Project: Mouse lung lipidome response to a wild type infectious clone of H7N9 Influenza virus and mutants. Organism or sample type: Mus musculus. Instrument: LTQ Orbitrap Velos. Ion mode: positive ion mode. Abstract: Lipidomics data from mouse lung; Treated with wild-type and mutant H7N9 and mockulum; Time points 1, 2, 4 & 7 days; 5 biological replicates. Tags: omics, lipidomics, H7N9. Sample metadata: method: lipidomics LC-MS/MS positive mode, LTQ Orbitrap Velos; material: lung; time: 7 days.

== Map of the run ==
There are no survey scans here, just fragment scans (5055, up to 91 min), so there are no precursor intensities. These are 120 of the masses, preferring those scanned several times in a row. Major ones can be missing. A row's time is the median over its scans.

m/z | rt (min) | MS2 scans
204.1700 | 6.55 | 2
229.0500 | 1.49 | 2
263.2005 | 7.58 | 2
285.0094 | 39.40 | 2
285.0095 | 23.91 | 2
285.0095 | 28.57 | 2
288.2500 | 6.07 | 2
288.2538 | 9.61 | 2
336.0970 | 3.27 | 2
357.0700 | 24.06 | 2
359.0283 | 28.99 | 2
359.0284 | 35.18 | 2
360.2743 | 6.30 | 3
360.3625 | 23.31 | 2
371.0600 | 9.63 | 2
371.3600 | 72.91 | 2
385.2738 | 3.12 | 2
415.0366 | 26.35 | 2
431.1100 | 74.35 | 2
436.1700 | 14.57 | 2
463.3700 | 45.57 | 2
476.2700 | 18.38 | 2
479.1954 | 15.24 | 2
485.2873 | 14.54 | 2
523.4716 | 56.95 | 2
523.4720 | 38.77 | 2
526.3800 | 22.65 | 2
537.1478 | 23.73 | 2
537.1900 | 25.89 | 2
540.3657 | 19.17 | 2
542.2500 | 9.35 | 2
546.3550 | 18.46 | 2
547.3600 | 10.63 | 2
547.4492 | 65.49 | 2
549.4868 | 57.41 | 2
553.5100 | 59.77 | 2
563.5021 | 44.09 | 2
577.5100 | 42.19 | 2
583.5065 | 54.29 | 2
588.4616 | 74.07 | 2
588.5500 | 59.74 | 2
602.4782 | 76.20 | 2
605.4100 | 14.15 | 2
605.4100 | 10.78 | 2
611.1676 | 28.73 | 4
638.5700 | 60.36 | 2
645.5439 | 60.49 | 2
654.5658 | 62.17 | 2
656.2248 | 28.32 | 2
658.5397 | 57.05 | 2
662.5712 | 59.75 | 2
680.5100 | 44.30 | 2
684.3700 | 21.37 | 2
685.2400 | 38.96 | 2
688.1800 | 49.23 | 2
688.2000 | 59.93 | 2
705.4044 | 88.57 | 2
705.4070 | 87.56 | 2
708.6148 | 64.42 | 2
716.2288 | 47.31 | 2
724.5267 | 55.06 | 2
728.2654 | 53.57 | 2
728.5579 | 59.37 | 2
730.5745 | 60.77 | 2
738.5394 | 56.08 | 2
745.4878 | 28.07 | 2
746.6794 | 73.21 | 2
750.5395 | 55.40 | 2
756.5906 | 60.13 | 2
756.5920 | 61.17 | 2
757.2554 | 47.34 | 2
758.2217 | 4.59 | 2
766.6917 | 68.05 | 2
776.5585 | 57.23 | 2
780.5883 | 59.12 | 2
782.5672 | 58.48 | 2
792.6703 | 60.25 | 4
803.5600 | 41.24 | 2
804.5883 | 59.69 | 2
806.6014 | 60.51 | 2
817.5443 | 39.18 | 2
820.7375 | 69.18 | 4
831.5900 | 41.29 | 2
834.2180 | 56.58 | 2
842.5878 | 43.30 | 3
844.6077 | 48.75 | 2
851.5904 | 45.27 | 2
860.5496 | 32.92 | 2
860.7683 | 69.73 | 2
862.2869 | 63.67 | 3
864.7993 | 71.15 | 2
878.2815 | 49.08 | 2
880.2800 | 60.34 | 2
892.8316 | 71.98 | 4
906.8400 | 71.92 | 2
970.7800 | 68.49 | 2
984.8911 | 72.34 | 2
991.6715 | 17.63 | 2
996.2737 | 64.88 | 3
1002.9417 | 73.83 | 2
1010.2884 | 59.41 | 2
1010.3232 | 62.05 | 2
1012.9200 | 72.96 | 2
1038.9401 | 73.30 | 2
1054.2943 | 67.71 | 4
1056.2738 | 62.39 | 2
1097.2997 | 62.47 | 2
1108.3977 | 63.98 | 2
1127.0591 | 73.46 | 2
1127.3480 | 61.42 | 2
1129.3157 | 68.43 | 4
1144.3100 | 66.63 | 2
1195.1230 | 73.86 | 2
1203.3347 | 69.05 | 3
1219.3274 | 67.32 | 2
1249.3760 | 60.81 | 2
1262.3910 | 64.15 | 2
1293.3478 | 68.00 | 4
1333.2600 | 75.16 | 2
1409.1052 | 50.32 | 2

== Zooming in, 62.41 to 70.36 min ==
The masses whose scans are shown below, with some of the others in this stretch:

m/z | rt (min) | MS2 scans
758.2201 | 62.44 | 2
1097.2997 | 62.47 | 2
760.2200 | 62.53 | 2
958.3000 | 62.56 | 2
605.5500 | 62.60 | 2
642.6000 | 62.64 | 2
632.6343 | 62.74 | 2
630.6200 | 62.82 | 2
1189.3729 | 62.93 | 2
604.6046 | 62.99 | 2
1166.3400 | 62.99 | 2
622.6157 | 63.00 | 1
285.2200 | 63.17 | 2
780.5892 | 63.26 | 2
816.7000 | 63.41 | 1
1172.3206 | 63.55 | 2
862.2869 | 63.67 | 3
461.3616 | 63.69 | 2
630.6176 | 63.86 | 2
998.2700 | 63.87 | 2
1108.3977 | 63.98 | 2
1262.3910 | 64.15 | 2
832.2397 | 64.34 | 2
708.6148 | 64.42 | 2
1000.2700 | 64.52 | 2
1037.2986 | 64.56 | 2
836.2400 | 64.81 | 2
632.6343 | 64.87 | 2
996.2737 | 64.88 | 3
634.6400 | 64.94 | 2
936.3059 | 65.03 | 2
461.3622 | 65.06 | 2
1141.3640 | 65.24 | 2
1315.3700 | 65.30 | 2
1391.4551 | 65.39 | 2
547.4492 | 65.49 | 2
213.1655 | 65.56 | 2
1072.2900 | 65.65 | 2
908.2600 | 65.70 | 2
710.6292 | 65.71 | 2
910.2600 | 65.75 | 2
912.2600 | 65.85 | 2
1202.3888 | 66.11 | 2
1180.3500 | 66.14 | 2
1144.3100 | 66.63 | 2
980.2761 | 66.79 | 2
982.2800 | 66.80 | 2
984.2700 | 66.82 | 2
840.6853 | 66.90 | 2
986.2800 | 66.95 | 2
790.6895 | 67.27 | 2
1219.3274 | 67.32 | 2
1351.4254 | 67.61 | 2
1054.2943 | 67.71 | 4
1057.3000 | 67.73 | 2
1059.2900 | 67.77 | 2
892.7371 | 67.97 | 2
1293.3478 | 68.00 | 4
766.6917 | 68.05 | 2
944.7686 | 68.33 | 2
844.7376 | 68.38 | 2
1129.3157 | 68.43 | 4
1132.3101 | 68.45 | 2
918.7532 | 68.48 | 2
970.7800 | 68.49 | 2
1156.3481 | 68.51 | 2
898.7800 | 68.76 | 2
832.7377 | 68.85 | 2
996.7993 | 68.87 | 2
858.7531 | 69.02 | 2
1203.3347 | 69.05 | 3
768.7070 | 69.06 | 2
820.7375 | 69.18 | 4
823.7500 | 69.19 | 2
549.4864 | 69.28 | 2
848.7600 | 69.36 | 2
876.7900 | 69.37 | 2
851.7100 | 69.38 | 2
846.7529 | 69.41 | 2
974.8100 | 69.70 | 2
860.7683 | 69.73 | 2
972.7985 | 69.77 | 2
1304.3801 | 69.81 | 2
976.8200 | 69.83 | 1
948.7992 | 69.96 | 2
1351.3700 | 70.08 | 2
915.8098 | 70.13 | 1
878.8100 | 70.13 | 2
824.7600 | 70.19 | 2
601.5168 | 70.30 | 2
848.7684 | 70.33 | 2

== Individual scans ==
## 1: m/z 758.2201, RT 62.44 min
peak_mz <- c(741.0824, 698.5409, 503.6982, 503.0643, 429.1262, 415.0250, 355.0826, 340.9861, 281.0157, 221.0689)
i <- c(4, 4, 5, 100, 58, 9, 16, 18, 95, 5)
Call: Likely siloxane background ion. This scan alone may not settle the call. Confidence 0.93.

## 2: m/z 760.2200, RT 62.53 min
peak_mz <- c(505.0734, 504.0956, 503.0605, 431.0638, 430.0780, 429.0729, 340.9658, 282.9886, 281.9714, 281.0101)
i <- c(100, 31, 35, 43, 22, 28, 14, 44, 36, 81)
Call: Likely siloxane background ion. This scan alone may not settle the call. Confidence 0.93.

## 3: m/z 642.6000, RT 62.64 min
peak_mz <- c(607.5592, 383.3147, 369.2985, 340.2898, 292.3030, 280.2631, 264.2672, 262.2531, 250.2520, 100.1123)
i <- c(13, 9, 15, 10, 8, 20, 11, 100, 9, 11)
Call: Best ion formula, uncertain: C39H80NO5+. This scan alone may not settle the call. Confidence 0.66.
Fragment ions:
- m/z 250.2520 C17H32N+
- m/z 262.2531 C18H32N+
- m/z 280.2631 C18H34NO+

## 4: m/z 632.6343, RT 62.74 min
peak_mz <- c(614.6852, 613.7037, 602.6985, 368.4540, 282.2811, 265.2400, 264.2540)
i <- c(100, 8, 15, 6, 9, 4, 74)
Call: Ion formula C42H82NO2+; adduct and structure open. This scan alone may not settle the call. Much of the strong signal is not assigned to this ion.

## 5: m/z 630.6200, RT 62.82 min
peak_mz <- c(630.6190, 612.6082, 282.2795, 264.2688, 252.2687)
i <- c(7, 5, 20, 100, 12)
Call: The fragments point to ceramide: Cer 18:1;O2/24:1, C42H81NO3, [M+H-H2O]+. Double-bond positions are not determined.
Fragment ions:
- m/z 252.2687 C17H34N+
- m/z 264.2688 C18H34N+
- m/z 282.2795 C18H36NO+
- m/z 612.6082 C42H78NO+
- m/z 630.6190 C42H80NO2+ precursor

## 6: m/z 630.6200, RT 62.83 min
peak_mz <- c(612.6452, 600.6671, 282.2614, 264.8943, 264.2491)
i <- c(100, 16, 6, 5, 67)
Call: Ion formula C42H80NO2+; adduct and structure open. This scan alone may not settle the call. Much of the strong signal is not assigned to this ion.

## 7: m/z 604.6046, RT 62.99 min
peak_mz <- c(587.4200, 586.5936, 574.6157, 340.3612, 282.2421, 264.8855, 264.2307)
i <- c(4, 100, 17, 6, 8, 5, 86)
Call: Best ion formula, uncertain: C40H78NO2+.

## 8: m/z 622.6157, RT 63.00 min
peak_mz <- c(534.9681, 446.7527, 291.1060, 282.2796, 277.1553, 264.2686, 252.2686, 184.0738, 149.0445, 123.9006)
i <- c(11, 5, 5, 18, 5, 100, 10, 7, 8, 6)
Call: Cer 18:1;O2/22:0, C40H79NO3, [M+H]+; ceramide by its class-specific fragments. Double-bond positions are not determined.
Fragment ions:
- m/z 252.2686 C17H34N+
- m/z 264.2686 C18H34N+
- m/z 282.2796 C18H36NO+

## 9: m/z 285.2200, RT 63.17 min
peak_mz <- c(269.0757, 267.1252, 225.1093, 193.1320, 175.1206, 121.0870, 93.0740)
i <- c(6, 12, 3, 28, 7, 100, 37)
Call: Ion formula C20H29O+; adduct and structure open. This scan alone may not settle the call. Much of the strong signal is not assigned to this ion.

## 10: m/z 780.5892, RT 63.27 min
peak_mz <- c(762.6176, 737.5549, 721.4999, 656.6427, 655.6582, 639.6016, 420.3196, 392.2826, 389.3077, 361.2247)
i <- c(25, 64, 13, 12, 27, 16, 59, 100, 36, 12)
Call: Best ion formula, uncertain: C45H83NO7P+.

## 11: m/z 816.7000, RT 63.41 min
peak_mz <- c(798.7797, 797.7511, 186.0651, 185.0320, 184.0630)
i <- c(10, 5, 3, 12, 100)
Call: Best ion formula, uncertain: C47H96N2O6P+. What was isolated is the M+1 isotope of that ion.

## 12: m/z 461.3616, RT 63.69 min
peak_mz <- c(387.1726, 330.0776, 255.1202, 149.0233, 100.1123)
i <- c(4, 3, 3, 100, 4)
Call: Likely formula C29H48O4 ([M+H]+, ion C29H49O4+). Confidence 0.91.
Candidates for C29H48O4 [M+H]+, with the chance of each:
- 1-O-decyl 2-O-undecyl benzene-1,2-dicarboxylate, CCCCCCCCCCCOC(=O)c1ccccc1C(=O)OCCCCCCCCCC (0.16)
- 2-henicosoxycarbonylbenzoic acid, CCCCCCCCCCCCCCCCCCCCCOC(=O)c1ccccc1C(=O)O (0.10)
- 2-O-heptan-2-yl 1-O-tetradecyl benzene-1,2-dicarboxylate, CCCCCCCCCCCCCCOC(=O)c1ccccc1C(=O)OC(C)CCCCC (0.03)
- other (0.71)
Fragment ions:
- m/z 149.0233 C8H5O3+

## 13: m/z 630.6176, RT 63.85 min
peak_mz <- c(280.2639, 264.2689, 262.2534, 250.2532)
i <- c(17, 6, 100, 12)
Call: Tentatively the lipid Cer 42:2;O2 (C42H81NO3, [M+H-H2O]+). Confidence 0.65.
Fragment ions:
- m/z 250.2532 C17H32N+
- m/z 262.2534 C18H32N+
- m/z 264.2689 C18H34N+
- m/z 280.2639 C18H34NO+

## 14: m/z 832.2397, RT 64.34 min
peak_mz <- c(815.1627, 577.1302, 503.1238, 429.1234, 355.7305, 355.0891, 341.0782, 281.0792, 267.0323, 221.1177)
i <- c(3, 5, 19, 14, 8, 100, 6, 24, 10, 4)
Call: Likely siloxane background ion. This scan alone may not settle the call. Confidence 0.93.

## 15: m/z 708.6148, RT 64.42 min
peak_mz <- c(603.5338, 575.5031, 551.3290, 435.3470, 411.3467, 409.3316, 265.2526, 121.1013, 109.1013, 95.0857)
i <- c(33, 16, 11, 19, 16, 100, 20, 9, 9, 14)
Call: Likely formula C43H78O6 ([M+NH4]+, ion C43H82NO6+). Confidence 0.99.
Fragment ions:
- m/z 95.0857 C7H11+
- m/z 109.1013 C8H13+
- m/z 121.1013 C9H13+
- m/z 265.2526 C18H33O+
- m/z 409.3316 C25H45O4+
- m/z 411.3467 C25H47O4+
- m/z 435.3470 C27H47O4+
- m/z 575.5031 C37H67O4+
- m/z 603.5338 C39H71O4+

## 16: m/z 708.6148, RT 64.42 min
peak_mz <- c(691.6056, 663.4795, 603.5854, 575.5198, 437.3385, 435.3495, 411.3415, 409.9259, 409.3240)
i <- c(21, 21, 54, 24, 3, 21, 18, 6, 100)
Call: Ion formula C43H82NO6+; adduct and structure open. This scan alone may not settle the call. Much of the strong signal is not assigned to this ion.

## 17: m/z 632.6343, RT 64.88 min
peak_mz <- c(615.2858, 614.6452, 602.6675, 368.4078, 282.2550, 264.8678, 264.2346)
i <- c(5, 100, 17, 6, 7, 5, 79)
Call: Ion formula C42H82NO2+; adduct and structure open. This scan alone may not settle the call. Much of the strong signal is not assigned to this ion.

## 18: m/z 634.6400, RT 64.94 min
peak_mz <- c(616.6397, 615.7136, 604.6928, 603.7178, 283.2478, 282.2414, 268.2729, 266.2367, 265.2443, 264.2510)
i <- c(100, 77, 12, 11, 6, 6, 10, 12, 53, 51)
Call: Best ion formula, uncertain: C42H82NO2+. What was isolated is the M+2 isotope of that ion.

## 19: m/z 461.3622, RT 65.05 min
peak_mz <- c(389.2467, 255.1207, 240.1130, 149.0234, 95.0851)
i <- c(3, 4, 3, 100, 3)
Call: Likely formula C29H48O4 ([M+H]+, ion C29H49O4+). This scan alone may not settle the call. Confidence 0.91.
Candidates for C29H48O4 [M+H]+, with the chance of each:
- 1-O-decyl 2-O-undecyl benzene-1,2-dicarboxylate, CCCCCCCCCCCOC(=O)c1ccccc1C(=O)OCCCCCCCCCC (0.21)
- 2-henicosoxycarbonylbenzoic acid, CCCCCCCCCCCCCCCCCCCCCOC(=O)c1ccccc1C(=O)O (0.10)
- other (0.69)
Fragment ions:
- m/z 149.0234 C8H5O3+

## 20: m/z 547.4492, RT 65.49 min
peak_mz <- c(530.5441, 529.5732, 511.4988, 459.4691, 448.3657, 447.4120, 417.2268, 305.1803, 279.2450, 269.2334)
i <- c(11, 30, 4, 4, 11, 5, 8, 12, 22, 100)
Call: Best ion formula, uncertain: C36H60NaO2+. This ion alone may not settle the call. Much of the strong signal is not assigned to this ion.

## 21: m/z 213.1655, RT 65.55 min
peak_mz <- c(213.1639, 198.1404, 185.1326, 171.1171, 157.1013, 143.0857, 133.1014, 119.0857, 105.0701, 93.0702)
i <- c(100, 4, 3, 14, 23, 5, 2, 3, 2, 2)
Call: Ion formula C16H21+; adduct and structure open. Confidence 0.92.
Fragment ions:
- m/z 93.0702 C7H9+
- m/z 105.0701 C8H9+
- m/z 119.0857 C9H11+
- m/z 133.1014 C10H13+
- m/z 143.0857 C11H11+
- m/z 157.1013 C12H13+
- m/z 171.1171 C13H15+
- m/z 185.1326 C14H17+
- m/z 198.1404 C15H18+•
- m/z 213.1639 C16H21+ precursor

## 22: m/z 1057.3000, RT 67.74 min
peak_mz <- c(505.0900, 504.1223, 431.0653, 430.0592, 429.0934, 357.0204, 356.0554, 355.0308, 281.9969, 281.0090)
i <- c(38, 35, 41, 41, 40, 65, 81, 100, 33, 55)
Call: Likely siloxane background ion. This scan alone may not settle the call. Confidence 0.93.

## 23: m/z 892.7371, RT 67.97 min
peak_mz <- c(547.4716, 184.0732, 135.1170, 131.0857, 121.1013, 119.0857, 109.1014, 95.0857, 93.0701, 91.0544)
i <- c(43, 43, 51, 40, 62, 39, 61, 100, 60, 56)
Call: triacylglycerol; TG 54:8; C57H94O6; [M+NH4]+.
Fragment ions:
- m/z 91.0544 C7H7+
- m/z 93.0701 C7H9+
- m/z 95.0857 C7H11+
- m/z 109.1014 C8H13+
- m/z 119.0857 C9H11+
- m/z 121.1013 C9H13+
- m/z 131.0857 C10H11+
- m/z 135.1170 C10H15+
- m/z 547.4716 C35H63O4+

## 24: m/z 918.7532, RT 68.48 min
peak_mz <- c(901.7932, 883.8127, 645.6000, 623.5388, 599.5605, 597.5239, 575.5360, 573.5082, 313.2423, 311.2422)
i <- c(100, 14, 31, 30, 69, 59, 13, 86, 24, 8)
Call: Best ion formula, uncertain: C59H100NO6+. Confidence 0.80. Likely class: Glycerolipids.
Fragment ions:
- m/z 573.5082 C34H69O6+
- m/z 597.5239 C40H69O3+
- m/z 599.5605 C37H75O5+
- m/z 623.5388 C42H71O3+

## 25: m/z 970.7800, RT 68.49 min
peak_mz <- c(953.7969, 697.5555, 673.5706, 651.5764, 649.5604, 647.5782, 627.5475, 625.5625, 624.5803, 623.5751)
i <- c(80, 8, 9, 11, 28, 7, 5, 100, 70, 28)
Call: Best ion formula, uncertain: C63H102NO6+. What was isolated is the M+2 isotope of that ion. Confidence 0.72.

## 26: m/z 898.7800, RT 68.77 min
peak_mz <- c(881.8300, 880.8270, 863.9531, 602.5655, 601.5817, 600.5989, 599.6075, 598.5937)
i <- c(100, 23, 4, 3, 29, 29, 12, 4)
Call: Ion formula C57H104NO6+; adduct and structure open. This scan alone may not settle the call. Much of the strong signal is not assigned to this ion.

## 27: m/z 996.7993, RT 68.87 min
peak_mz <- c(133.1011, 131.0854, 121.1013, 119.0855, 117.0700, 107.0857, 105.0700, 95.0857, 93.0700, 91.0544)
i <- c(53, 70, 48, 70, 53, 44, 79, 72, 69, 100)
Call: Best ion formula, uncertain: C65H106NO6+.
Fragment ions:
- m/z 91.0544 C7H7+
- m/z 93.0700 C7H9+
- m/z 95.0857 C7H11+
- m/z 105.0700 C8H9+
- m/z 107.0857 C8H11+
- m/z 117.0700 C9H9+
- m/z 119.0855 C9H11+
- m/z 121.1013 C9H13+
- m/z 131.0854 C10H11+
- m/z 133.1011 C10H13+

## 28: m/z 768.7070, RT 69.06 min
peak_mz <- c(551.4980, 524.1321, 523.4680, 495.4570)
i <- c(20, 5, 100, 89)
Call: Ion formula C47H94NO6+; adduct and structure open.

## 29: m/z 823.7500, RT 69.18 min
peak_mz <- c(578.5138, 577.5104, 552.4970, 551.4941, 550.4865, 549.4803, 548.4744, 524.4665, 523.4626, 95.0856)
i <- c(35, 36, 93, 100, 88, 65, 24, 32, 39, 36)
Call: Formula C50H95NO6 ([M+NH4]+), rings plus double bonds: 4. No structure assigned.
Fragment ions:
- m/z 95.0856 C7H11+
- m/z 524.4665 C32H62NO4+
- m/z 552.4970 C34H66NO4+
- m/z 578.5138 C36H68NO4+

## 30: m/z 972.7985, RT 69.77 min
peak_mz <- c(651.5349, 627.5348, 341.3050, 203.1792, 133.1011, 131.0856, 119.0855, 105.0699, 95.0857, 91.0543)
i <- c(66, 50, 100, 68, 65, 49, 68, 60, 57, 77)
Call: Likely formula C63H102O6 ([M+NH4]+, ion C63H106NO6+). Confidence 0.99.
Fragment ions:
- m/z 91.0543 C7H7+
- m/z 95.0857 C7H11+
- m/z 105.0699 C8H9+
- m/z 119.0855 C9H11+
- m/z 131.0856 C10H11+
- m/z 133.1011 C10H13+
- m/z 203.1792 C15H23+
- m/z 341.3050 C21H41O3+
- m/z 627.5348 C41H71O4+
- m/z 651.5349 C43H71O4+

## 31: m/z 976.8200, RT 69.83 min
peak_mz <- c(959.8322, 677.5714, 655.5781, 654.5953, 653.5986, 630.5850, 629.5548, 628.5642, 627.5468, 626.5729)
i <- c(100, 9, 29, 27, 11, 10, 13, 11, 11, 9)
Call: Best ion formula, uncertain: C63H108NO6+. What was isolated is the M+2 isotope of that ion. Confidence 0.52.

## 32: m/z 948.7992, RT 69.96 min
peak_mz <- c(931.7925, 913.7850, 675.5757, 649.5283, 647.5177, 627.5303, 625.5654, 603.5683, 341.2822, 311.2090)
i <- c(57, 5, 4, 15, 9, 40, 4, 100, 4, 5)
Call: Best ion formula, uncertain: C61H106NO6+.
Fragment ions:
- m/z 603.5683 C40H75O3+
- m/z 649.5283 C39H71NO6+•

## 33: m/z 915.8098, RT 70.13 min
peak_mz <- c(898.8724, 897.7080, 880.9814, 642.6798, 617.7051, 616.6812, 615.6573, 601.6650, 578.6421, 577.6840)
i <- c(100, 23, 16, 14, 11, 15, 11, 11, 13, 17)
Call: Best ion formula, uncertain: C57H107N2O6+. This ion alone may not settle the call. Much of the strong signal is not assigned to this ion.

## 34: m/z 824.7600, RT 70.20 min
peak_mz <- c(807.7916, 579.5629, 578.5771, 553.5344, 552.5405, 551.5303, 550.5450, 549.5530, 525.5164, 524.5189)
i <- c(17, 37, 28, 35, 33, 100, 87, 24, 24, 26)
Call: Best ion formula, uncertain: C51H100NO6+. What was isolated is the M+2 isotope of that ion.

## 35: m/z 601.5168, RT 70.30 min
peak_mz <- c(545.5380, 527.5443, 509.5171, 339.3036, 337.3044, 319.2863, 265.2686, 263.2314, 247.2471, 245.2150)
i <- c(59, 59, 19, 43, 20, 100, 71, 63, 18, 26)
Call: Best ion formula, uncertain: C39H69O4+. Much of the strong signal is not assigned to this ion.

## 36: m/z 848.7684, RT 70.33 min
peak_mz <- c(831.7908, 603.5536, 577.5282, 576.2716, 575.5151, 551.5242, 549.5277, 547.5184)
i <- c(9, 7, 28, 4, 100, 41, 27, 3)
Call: Best ion formula, uncertain: C53H102NO6+. This scan alone may not settle the call. Confidence 0.81.
Fragment ions:
- m/z 603.5536 C36H75O6+

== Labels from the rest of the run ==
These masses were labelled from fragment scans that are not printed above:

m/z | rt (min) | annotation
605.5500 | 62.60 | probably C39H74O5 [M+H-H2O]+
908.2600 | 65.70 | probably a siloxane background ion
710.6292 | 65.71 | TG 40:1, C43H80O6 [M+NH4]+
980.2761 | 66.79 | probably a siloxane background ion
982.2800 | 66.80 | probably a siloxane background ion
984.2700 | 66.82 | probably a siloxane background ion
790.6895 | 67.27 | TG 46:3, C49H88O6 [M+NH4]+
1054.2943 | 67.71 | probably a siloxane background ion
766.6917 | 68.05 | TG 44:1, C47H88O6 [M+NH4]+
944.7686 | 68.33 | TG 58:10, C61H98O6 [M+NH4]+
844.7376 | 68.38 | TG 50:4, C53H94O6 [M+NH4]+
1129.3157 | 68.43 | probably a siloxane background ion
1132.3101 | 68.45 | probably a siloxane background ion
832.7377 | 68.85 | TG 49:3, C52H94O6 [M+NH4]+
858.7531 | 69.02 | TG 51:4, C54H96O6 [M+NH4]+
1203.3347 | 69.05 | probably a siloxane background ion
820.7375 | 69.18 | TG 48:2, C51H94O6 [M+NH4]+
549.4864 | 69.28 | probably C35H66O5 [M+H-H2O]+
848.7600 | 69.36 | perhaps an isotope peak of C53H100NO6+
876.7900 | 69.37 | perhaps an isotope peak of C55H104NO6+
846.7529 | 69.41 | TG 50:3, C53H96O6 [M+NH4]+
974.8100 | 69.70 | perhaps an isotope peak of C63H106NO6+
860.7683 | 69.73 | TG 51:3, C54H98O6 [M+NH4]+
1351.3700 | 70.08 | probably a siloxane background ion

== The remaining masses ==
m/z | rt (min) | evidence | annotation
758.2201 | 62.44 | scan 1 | probably a siloxane background ion
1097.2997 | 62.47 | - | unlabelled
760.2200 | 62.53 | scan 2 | probably a siloxane background ion
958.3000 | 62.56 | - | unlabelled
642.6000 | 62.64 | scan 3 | tentatively C39H80NO5+
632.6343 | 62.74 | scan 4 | probably C42H82NO2+ (the spectrum may be mixed)
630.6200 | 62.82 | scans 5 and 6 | Cer 18:1;O2/24:1, C42H81NO3 [M+H-H2O]+
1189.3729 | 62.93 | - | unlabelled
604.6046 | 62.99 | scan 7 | tentatively C40H78NO2+
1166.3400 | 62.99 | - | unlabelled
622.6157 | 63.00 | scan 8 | Cer 18:1;O2/22:0, C40H79NO3 [M+H]+
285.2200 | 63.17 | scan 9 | probably C20H29O+ (the spectrum may be mixed)
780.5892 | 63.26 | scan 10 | tentatively C45H83NO7P+
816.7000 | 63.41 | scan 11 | perhaps an isotope peak of C47H96N2O6P+
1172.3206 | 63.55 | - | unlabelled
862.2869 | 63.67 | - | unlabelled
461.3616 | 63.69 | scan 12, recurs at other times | probably C29H48O4 [M+H]+ (perhaps background, or a peak's tail)
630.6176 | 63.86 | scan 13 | tentatively Cer 42:2;O2, C42H81NO3 [M+H-H2O]+
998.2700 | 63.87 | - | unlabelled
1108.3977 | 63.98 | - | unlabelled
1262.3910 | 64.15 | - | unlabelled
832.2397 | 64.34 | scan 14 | probably a siloxane background ion
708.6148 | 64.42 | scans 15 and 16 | probably C43H78O6 [M+NH4]+
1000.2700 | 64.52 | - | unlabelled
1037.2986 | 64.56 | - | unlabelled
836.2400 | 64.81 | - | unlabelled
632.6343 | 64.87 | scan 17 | probably C42H82NO2+ (the spectrum may be mixed)
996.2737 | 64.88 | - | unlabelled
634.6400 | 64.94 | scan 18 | perhaps an isotope peak of C42H82NO2+
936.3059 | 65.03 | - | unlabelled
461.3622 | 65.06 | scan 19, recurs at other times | probably C29H48O4 [M+H]+ (perhaps background, or a peak's tail)
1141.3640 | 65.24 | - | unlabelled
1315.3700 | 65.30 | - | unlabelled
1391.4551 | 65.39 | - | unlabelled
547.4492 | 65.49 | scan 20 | tentatively C36H60NaO2+ (the spectrum may be mixed)
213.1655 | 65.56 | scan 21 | C16H21+
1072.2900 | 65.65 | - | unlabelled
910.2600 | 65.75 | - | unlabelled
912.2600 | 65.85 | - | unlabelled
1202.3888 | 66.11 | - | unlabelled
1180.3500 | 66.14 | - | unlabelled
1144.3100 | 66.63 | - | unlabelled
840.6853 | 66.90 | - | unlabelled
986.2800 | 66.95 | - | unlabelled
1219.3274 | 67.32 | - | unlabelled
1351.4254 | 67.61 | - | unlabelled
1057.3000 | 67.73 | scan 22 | probably a siloxane background ion
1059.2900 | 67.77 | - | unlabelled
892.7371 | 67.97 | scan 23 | TG 54:8, C57H94O6 [M+NH4]+
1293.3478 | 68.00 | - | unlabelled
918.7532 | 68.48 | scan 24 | tentatively C59H100NO6+
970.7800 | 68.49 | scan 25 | perhaps an isotope peak of C63H102NO6+
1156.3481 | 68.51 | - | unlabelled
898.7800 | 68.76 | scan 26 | probably C57H104NO6+ (the spectrum may be mixed)
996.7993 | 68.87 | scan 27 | tentatively C65H106NO6+
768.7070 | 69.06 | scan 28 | probably C47H94NO6+
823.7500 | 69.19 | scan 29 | probably C50H95NO6 [M+NH4]+
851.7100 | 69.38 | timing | probably [M+Na]+ of the molecule that gives 846.7529 (TG 50:3)
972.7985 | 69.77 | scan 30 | probably C63H102O6 [M+NH4]+
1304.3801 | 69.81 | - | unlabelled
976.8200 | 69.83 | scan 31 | perhaps an isotope peak of C63H108NO6+
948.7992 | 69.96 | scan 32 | tentatively C61H106NO6+
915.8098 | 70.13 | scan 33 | tentatively C57H107N2O6+ (the spectrum may be mixed)
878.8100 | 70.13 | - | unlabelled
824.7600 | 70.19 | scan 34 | perhaps an isotope peak of C51H100NO6+
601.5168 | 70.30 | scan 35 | tentatively C39H69O4+ (the spectrum may be mixed)
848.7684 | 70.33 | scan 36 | tentatively C53H102NO6+

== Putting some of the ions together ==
- At 69.41 min, 2 masses probably come from one molecule, TG 50:3 (C53H96O6): 846.7529 [M+NH4]+ and 851.7100 [M+Na]+.